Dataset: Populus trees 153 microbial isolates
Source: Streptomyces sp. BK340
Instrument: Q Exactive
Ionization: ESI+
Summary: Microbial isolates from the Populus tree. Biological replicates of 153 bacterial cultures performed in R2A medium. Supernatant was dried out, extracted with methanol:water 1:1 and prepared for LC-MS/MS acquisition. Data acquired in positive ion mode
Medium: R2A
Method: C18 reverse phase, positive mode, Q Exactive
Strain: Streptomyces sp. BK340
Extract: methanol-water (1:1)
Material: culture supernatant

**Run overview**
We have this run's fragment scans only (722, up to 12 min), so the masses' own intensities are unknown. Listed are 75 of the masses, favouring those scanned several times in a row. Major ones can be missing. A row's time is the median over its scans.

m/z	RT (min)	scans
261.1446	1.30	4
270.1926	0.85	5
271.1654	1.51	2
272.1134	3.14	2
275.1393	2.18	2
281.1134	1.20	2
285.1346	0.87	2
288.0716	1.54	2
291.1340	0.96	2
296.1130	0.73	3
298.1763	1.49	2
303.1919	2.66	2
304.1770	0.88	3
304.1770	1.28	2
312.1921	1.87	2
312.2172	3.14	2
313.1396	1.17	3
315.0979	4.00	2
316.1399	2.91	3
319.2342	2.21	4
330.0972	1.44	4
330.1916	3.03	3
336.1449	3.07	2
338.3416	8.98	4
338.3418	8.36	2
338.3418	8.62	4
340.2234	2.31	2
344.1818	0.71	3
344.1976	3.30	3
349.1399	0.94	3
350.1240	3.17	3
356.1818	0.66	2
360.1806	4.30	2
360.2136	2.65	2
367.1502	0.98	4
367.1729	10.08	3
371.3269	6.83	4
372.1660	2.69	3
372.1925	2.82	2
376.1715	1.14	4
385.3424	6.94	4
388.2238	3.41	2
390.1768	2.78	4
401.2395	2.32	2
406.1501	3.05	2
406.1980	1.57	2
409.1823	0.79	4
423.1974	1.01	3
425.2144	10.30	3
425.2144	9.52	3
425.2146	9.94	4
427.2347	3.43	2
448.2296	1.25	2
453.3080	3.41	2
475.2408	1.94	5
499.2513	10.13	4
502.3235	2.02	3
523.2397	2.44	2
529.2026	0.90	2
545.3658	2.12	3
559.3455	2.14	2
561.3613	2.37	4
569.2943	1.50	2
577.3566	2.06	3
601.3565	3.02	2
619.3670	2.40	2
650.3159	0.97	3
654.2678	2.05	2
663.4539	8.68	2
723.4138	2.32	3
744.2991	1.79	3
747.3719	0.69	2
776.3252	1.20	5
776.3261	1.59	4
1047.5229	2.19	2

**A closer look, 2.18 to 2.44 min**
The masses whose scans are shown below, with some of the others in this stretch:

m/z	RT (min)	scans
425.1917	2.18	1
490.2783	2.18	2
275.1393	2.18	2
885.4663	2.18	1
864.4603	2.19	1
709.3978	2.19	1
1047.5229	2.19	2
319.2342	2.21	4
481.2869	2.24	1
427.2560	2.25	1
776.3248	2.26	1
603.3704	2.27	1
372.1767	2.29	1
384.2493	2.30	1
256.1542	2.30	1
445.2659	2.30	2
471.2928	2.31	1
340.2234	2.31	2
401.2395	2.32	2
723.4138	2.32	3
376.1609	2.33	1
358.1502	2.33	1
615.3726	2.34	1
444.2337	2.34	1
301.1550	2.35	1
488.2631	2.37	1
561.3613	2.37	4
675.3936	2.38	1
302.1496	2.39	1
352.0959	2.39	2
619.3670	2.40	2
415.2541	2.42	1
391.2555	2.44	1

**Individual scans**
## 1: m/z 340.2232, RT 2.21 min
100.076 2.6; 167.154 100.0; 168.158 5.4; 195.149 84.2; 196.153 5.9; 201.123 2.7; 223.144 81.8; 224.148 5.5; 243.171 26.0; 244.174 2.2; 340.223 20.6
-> Ion formula probably C17H30N3O4+.
Peak assignments:
m/z 340.223 C17H30N3O4+ precursor
m/z 243.171 C12H23N2O3+ loss of C5H7NO
m/z 223.144 C12H19N2O2+ loss of C5H11NO2
m/z 195.149 C11H19N2O+ loss of C6H11NO3
m/z 167.154 C10H19N2+ loss of C7H11NO4

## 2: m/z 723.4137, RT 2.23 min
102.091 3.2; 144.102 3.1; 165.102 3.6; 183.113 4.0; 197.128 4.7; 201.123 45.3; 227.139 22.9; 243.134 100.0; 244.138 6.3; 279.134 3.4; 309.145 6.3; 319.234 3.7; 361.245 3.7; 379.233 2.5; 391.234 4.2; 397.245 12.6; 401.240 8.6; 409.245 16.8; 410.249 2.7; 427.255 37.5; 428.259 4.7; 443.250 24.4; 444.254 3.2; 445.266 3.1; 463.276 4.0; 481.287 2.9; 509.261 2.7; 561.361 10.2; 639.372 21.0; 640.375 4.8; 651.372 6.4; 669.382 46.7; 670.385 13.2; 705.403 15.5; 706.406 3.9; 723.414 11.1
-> [M+H]+ of C31H58N6O13; a weak lead is CC(=O)N(O)CCCCCNC(=O)CCC(=O)N(O)CCCCCNC(=O)CCC(=O)N(O)CCCCCNCC1(O)OC(CO)C(O)C1O or something close to it.
Peak assignments:
m/z 723.414 C31H59N6O13+ precursor
m/z 705.403 C31H57N6O12+ loss of H2O
m/z 669.382 C31H53N6O10+ loss of 3 H2O
m/z 561.361 C25H49N6O8+ loss of C6H10O5
m/z 463.276 C20H39N4O8+
m/z 309.145 C15H21N2O5+
m/z 243.134 C11H19N2O4+
m/z 227.139 C11H19N2O3+
m/z 197.128 C10H17N2O2+
m/z 183.113 C9H15N2O2+
Structure candidates for C31H58N6O13 [M+H]+, most likely first:
CC(=O)N(O)CCCCCNC(=O)CCC(=O)N(O)CCCCCNC(=O)CCC(=O)N(O)CCCCCNCC1(O)OC(CO)C(O)C1O: 0.39
none of these: 0.61

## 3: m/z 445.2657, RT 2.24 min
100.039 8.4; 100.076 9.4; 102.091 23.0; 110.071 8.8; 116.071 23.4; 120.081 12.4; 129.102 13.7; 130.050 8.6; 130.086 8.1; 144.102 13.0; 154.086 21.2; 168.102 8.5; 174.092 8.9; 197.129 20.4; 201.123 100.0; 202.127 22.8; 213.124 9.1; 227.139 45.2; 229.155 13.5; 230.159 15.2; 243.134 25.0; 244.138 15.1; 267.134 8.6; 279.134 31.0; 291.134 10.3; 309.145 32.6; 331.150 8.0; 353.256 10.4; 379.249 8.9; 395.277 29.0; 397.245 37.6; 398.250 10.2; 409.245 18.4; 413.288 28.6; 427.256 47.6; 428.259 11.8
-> Ion formula probably C20H37N4O7+.
Peak assignments:
m/z 427.256 C20H35N4O6+ loss of H2O
m/z 409.245 C20H33N4O5+ loss of 2 H2O
m/z 397.245 C19H33N4O5+ loss of CH4O2
m/z 353.256 C18H33N4O3+ loss of C2H4O4
m/z 331.150 C14H23N2O7+ loss of C6H14N2
m/z 267.134 C13H19N2O4+ loss of C7H18N2O3
m/z 243.134 C11H19N2O4+
m/z 229.155 C11H21N2O3+
m/z 227.139 C11H19N2O3+
m/z 213.124 C10H17N2O3+
m/z 197.129 C10H17N2O2+
m/z 174.092 C11H12NO+
m/z 168.102 C9H14NO2+
m/z 154.086 C8H12NO2+
m/z 144.102 C7H14NO2+
m/z 130.086 C6H12NO2+
m/z 130.050 C5H8NO3+
m/z 129.102 C6H13N2O+
m/z 120.081 C8H10N+
m/z 116.071 C5H10NO2+
m/z 110.071 C5H8N3+
m/z 102.091 C5H12NO+
m/z 100.076 C5H10NO+
m/z 100.039 C4H6NO2+

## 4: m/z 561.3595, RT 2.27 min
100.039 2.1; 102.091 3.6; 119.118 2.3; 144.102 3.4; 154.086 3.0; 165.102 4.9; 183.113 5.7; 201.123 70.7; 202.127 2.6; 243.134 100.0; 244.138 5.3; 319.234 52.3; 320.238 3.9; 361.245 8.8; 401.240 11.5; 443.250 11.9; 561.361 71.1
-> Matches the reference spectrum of deferoxamine. Formula C25H48N6O8, ion [M+H]+, structure CC(=O)N(O)CCCCCNC(=O)CCC(=O)N(O)CCCCCNC(=O)CCC(=O)N(O)CCCCCN.
Peak assignments:
m/z 561.361 C25H49N6O8+ precursor
m/z 443.250 C20H35N4O7+ loss of C5H14N2O
m/z 401.240 C18H33N4O6+ loss of C7H16N2O2
m/z 361.245 C16H33N4O5+
m/z 319.234 C14H31N4O4+
m/z 243.134 C11H19N2O4+
m/z 183.113 C9H15N2O2+
m/z 165.102 C9H13N2O+
m/z 154.086 C8H12NO2+
m/z 144.102 C7H14NO2+
m/z 119.118 C5H15N2O+
m/z 102.091 C5H12NO+
m/z 100.039 C4H6NO2+

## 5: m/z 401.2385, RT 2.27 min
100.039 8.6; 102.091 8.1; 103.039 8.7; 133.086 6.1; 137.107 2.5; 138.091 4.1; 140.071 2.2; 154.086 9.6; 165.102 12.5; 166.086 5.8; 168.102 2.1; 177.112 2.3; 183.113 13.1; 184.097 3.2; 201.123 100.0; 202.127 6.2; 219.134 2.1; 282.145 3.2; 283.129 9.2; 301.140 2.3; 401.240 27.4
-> [M+H]+ of C18H32N4O6. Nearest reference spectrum Bisucaberin, O=C1CCC(=O)N(O)CCCCCNC(=O)CCC(=O)N(O)CCCCCN1; the fit is partial, so an isomer is as likely.
Peak assignments:
m/z 401.240 C18H33N4O6+ precursor
m/z 283.129 C13H19N2O5+ loss of C5H14N2O
m/z 219.134 C9H19N2O4+ loss of C9H14N2O2
m/z 184.097 C9H14NO3+
m/z 183.113 C9H15N2O2+
m/z 168.102 C9H14NO2+
m/z 166.086 C9H12NO2+
m/z 165.102 C9H13N2O+
m/z 154.086 C8H12NO2+
m/z 140.071 C7H10NO2+
m/z 138.091 C8H12NO+
m/z 137.107 C8H13N2+
m/z 100.039 C4H6NO2+

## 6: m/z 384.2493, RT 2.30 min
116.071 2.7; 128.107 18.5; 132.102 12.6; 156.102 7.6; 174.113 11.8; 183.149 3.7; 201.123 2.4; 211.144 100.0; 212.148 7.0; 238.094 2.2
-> C19H34N3O5+; most likely C19H33N3O5 as [M+H]+. No structure assigned. This scan alone may not settle the call.
Peak assignments:
m/z 211.144 C11H19N2O2+ loss of C8H15NO3
m/z 174.113 C8H16NO3+
m/z 156.102 C8H14NO2+
m/z 132.102 C6H14NO2+
m/z 128.107 C7H14NO+

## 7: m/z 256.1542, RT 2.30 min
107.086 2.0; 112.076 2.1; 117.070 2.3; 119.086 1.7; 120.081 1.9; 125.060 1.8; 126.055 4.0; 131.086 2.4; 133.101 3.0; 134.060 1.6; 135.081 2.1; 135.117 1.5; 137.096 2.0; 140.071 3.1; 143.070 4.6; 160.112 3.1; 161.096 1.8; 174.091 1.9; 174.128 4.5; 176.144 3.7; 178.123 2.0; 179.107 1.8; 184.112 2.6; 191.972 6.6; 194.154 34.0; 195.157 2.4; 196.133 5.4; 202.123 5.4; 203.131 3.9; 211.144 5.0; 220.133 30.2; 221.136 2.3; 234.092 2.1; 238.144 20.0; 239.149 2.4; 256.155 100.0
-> C13H22NO4+; most likely C13H21NO4 as [M+H]+. No structure assigned.
Peak assignments:
m/z 256.155 C13H22NO4+ precursor
m/z 238.144 C13H20NO3+ loss of H2O
m/z 220.133 C13H18NO2+ loss of 2 H2O
m/z 203.131 C13H17NO+•
m/z 202.123 C13H16NO+ loss of 3 H2O
m/z 196.133 C11H18NO2+ loss of C2H4O2
m/z 194.154 C12H20NO+ loss of CH2O3
m/z 184.112 C13H14N+
m/z 179.107 C11H15O2+ loss of C2H7NO2
m/z 178.123 C11H16NO+ loss of C2H6O3
m/z 176.144 C12H18N+ loss of CH4O4
m/z 174.128 C12H16N+
m/z 174.091 C11H12NO+
m/z 161.096 C11H13O+
m/z 160.112 C11H14N+
m/z 143.070 C7H11O3+ loss of C6H11NO
m/z 140.071 C7H10NO2+ loss of C6H12O2
m/z 137.096 C9H13O+ loss of C4H9NO3
m/z 135.117 C10H15+ loss of C3H7NO4
m/z 135.081 C9H11O+ loss of C4H11NO3
m/z 134.060 C8H8NO+
m/z 133.101 C10H13+ loss of C3H9NO4
m/z 131.086 C10H11+
m/z 126.055 C6H8NO2+ loss of C7H14O2
m/z 125.060 C7H9O2+ loss of C6H13NO2
m/z 120.081 C8H10N+ loss of C5H12O4
m/z 119.086 C9H11+ loss of C4H11NO4
m/z 117.070 C9H9+
m/z 112.076 C6H10NO+ loss of C7H12O3
m/z 107.086 C8H11+ loss of C5H11NO4

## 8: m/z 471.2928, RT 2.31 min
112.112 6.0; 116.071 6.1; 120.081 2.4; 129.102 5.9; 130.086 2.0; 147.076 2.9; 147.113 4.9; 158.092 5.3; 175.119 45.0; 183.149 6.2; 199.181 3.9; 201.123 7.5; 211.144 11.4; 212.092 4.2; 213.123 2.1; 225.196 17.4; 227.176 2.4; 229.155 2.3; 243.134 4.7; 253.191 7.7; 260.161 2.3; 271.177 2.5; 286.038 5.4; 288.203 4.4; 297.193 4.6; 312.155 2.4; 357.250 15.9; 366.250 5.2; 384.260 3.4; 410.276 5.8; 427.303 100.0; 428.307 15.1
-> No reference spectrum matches. Ranked ion formulas (unconfirmed): C21H39N6O6+, score 0.21. Losses from the precursor: CO2 to 427.303. Low-mass fragments fit 158.092 C6H12N3O2+, 129.102 C6H13N2O+, 116.071 C5H10NO2+, 112.112 C7H14N+.

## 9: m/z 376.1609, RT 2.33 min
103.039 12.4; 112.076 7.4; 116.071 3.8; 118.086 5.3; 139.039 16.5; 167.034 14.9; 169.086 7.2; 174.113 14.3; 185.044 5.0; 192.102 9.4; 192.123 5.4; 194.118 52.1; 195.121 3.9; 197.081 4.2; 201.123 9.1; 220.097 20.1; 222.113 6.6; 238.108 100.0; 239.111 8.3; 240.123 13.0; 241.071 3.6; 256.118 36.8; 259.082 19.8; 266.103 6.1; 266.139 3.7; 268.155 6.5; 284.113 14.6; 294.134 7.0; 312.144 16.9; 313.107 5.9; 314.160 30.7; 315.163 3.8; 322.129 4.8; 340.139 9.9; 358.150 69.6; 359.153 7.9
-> The ion is C16H26NO9+. Class: Carboxylic acids and derivatives.
Peak assignments:
m/z 358.150 C16H24NO8+ loss of H2O
m/z 340.139 C16H22NO7+ loss of 2 H2O
m/z 322.129 C16H20NO6+ loss of 3 H2O
m/z 314.160 C15H24NO6+ loss of CH2O3
m/z 312.144 C15H22NO6+ loss of CH2O2 + H2O
m/z 294.134 C15H20NO5+
m/z 284.113 C13H18NO6+ loss of C3H8O3
m/z 268.155 C14H22NO4+ loss of C2H4O5
m/z 266.103 C13H16NO5+
m/z 259.082 C11H15O7+ loss of C5H11NO2
m/z 256.118 C12H18NO5+ loss of C4H8O4
m/z 240.123 C12H18NO4+ loss of C4H8O5
m/z 238.108 C12H16NO4+ loss of C4H10O5
m/z 222.113 C12H16NO3+ loss of C4H10O6
m/z 197.081 C10H13O4+ loss of C6H13NO5
m/z 194.118 C11H16NO2+ loss of C5H10O7
m/z 192.123 C8H18NO4+ loss of C8H8O5
m/z 192.102 C11H14NO2+ loss of C5H12O7
m/z 185.044 C8H9O5+ loss of C8H17NO4
m/z 174.113 C8H16NO3+
m/z 169.086 C9H13O3+
m/z 167.034 C8H7O4+
m/z 139.039 C7H7O3+
m/z 118.086 C5H12NO2+
m/z 112.076 C6H10NO+
m/z 103.039 C4H7O3+

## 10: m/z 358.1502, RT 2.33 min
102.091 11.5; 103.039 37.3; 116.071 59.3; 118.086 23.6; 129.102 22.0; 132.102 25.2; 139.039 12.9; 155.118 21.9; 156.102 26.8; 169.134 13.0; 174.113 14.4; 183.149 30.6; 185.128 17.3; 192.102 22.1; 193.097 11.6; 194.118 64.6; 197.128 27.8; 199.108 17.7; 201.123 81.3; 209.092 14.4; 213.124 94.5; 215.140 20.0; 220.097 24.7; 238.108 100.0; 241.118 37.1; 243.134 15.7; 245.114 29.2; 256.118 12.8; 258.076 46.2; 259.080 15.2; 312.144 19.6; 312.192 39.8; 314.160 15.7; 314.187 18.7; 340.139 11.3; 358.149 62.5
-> The ion is C16H24NO8+. This scan alone may not settle the call.
Peak assignments:
m/z 358.149 C16H24NO8+ precursor
m/z 340.139 C16H22NO7+ loss of H2O
m/z 314.160 C15H24NO6+ loss of CO2
m/z 312.144 C15H22NO6+ loss of CH2O2
m/z 258.076 C14H12NO4+
m/z 256.118 C12H18NO5+ loss of C4H6O3
m/z 238.108 C12H16NO4+ loss of C4H8O4
m/z 220.097 C12H14NO3+ loss of C4H10O5
m/z 194.118 C11H16NO2+ loss of C5H8O6
m/z 192.102 C11H14NO2+ loss of C5H10O6
m/z 174.113 C8H16NO3+ loss of C8H8O5
m/z 156.102 C8H14NO2+
m/z 139.039 C7H7O3+
m/z 132.102 C6H14NO2+
m/z 118.086 C5H12NO2+
m/z 116.071 C5H10NO2+
m/z 103.039 C4H7O3+
m/z 102.091 C5H12NO+

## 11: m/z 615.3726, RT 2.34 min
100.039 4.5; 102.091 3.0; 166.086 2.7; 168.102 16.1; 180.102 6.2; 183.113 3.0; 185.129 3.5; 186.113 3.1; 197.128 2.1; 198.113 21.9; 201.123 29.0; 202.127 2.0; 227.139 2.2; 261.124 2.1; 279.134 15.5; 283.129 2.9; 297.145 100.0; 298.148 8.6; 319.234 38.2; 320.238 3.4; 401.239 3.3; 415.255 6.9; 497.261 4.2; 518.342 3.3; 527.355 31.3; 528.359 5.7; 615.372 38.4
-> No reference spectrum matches. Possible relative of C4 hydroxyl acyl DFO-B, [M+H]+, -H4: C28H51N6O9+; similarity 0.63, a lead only. No formula scored well.

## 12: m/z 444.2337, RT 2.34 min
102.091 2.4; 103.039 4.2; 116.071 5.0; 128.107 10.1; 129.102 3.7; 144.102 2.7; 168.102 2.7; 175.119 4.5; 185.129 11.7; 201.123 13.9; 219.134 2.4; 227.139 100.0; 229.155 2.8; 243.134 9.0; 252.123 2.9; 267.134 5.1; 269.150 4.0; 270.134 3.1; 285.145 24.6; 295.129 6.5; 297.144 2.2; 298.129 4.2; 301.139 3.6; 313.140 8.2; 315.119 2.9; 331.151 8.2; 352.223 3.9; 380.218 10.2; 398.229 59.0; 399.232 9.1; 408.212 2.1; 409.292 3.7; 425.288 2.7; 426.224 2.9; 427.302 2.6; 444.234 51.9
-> Ion formula probably C20H34N3O8+.
Peak assignments:
m/z 444.234 C20H34N3O8+ precursor
m/z 398.229 C19H32N3O6+ loss of CH2O2
m/z 380.218 C19H30N3O5+ loss of CH2O2 + H2O
m/z 331.151 C14H23N2O7+ loss of C6H11NO
m/z 313.140 C14H21N2O6+ loss of C6H13NO2
m/z 298.129 C14H20NO6+ loss of C6H14N2O2
m/z 295.129 C14H19N2O5+ loss of C6H15NO3
m/z 285.145 C13H21N2O5+ loss of C7H13NO3
m/z 267.134 C13H19N2O4+ loss of C7H15NO4
m/z 243.134 C11H19N2O4+
m/z 227.139 C11H19N2O3+
m/z 185.129 C9H17N2O2+
m/z 128.107 C7H14NO+
m/z 116.071 C5H10NO2+
m/z 103.039 C4H7O3+

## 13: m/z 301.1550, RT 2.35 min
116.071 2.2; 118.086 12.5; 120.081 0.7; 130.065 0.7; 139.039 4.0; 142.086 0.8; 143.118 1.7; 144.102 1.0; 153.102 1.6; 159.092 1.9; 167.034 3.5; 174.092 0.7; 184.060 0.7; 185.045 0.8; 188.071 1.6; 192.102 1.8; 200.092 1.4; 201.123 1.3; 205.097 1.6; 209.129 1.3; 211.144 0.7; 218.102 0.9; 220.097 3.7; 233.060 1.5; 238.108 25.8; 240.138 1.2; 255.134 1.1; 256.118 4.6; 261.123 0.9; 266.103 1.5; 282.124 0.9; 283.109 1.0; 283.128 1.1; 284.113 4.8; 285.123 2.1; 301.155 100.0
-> The ion is C17H21N2O3+. This scan alone may not settle the call.

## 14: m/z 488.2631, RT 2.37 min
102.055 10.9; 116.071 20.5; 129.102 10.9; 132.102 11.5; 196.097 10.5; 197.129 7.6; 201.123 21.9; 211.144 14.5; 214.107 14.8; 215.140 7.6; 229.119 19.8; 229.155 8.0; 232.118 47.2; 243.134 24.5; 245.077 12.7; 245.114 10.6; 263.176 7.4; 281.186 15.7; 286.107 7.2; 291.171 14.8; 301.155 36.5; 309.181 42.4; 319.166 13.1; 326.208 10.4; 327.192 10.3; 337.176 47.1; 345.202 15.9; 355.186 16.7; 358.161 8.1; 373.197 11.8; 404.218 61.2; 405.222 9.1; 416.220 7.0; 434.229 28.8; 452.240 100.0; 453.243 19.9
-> C22H38N3O9+; most likely C22H37N3O9 as [M+H]+. No structure assigned.
Peak assignments:
m/z 452.240 C22H34N3O7+ loss of 2 H2O
m/z 434.229 C22H32N3O6+ loss of 3 H2O
m/z 416.220 C22H30N3O5+
m/z 404.218 C21H30N3O5+
m/z 373.197 C17H29N2O7+ loss of C5H9NO2
m/z 358.161 C15H24N3O7+ loss of C7H14O2
m/z 355.186 C17H27N2O6+ loss of C5H11NO3
m/z 345.202 C16H29N2O6+ loss of C6H9NO3
m/z 337.176 C17H25N2O5+ loss of C5H13NO4
m/z 327.192 C16H27N2O5+ loss of C6H11NO4
m/z 326.208 C16H28N3O4+ loss of C6H10O5
m/z 309.181 C16H25N2O4+ loss of C6H13NO5
m/z 291.171 C16H23N2O3+ loss of C6H15NO6
m/z 281.186 C15H25N2O3+
m/z 263.176 C15H23N2O2+
m/z 245.114 C10H17N2O5+
m/z 245.077 C9H13N2O6+
m/z 243.134 C11H19N2O4+
m/z 232.118 C10H18NO5+
m/z 229.155 C11H21N2O3+
m/z 229.119 C10H17N2O4+
m/z 215.140 C10H19N2O3+
m/z 214.107 C10H16NO4+
m/z 211.144 C11H19N2O2+
m/z 197.129 C10H17N2O2+
m/z 196.097 C10H14NO3+
m/z 132.102 C6H14NO2+
m/z 129.102 C6H13N2O+
m/z 116.071 C5H10NO2+
m/z 102.055 C4H8NO2+

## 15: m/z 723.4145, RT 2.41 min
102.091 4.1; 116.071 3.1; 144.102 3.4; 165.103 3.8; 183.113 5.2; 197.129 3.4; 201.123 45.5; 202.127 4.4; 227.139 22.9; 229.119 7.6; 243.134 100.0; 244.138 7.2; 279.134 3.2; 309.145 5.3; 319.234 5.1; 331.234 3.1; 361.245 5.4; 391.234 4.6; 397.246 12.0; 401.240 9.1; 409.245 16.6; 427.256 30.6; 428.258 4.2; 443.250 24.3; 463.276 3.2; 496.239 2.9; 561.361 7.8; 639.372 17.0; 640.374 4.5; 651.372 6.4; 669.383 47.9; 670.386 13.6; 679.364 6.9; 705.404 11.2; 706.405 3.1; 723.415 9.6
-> [M+H]+ of C31H58N6O13; a weak lead is CC(=O)N(O)CCCCCNC(=O)CCC(=O)N(O)CCCCCNC(=O)CCC(=O)N(O)CCCCCNCC1(O)OC(CO)C(O)C1O or something close to it.
Peak assignments:
m/z 723.415 C31H59N6O13+ precursor
m/z 705.404 C31H57N6O12+ loss of H2O
m/z 669.383 C31H53N6O10+ loss of 3 H2O
m/z 561.361 C25H49N6O8+ loss of C6H10O5
m/z 397.246 C19H33N4O5+
m/z 361.245 C16H33N4O5+
m/z 319.234 C14H31N4O4+
m/z 309.145 C15H21N2O5+
m/z 243.134 C11H19N2O4+
m/z 229.119 C10H17N2O4+
m/z 227.139 C11H19N2O3+
m/z 183.113 C9H15N2O2+
m/z 102.091 C5H12NO+
Structure candidates for C31H58N6O13 [M+H]+, most likely first:
CC(=O)N(O)CCCCCNC(=O)CCC(=O)N(O)CCCCCNC(=O)CCC(=O)N(O)CCCCCNCC1(O)OC(CO)C(O)C1O: 0.39
none of these: 0.61

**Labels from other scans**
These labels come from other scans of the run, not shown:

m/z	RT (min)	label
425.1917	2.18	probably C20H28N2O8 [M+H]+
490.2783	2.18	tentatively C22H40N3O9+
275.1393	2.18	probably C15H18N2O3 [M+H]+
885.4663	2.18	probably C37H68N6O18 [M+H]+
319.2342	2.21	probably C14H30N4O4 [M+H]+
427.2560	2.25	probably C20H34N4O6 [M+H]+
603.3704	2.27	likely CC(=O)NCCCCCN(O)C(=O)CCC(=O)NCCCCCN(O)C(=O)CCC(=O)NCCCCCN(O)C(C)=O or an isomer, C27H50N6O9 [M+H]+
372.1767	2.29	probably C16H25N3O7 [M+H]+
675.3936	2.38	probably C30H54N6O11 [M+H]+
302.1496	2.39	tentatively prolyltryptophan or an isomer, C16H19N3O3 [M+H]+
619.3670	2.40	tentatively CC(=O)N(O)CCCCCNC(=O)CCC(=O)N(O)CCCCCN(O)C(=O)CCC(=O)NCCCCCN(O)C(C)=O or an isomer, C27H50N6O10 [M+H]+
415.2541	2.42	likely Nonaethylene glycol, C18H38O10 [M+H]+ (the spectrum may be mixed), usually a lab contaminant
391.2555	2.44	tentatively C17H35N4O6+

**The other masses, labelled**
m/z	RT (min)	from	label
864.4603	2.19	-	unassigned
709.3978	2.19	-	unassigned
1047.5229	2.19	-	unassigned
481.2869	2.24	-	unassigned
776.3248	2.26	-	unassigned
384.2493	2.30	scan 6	probably C19H33N3O5 [M+H]+
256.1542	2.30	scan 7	probably C13H21NO4 [M+H]+
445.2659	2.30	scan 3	tentatively C20H37N4O7+
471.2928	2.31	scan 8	unassigned
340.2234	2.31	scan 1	tentatively C17H30N3O4+
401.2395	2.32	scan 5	tentatively Bisucaberin or an isomer, C18H32N4O6 [M+H]+
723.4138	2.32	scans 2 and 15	tentatively CC(=O)N(O)CCCCCNC(=O)CCC(=O)N(O)CCCCCNC(=O)CCC(=O)N(O)CCCCCNCC1(O)OC(CO)C(O)C1O or an isomer, C31H58N6O13 [M+H]+
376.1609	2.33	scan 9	C16H26NO9+
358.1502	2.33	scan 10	probably C16H24NO8+
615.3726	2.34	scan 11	unassigned
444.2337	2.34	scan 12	tentatively C20H34N3O8+
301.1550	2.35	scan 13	probably C17H21N2O3+
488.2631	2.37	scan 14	probably C22H37N3O9 [M+H]+
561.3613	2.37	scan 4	putatively deferoxamine, C25H48N6O8 [M+H]+
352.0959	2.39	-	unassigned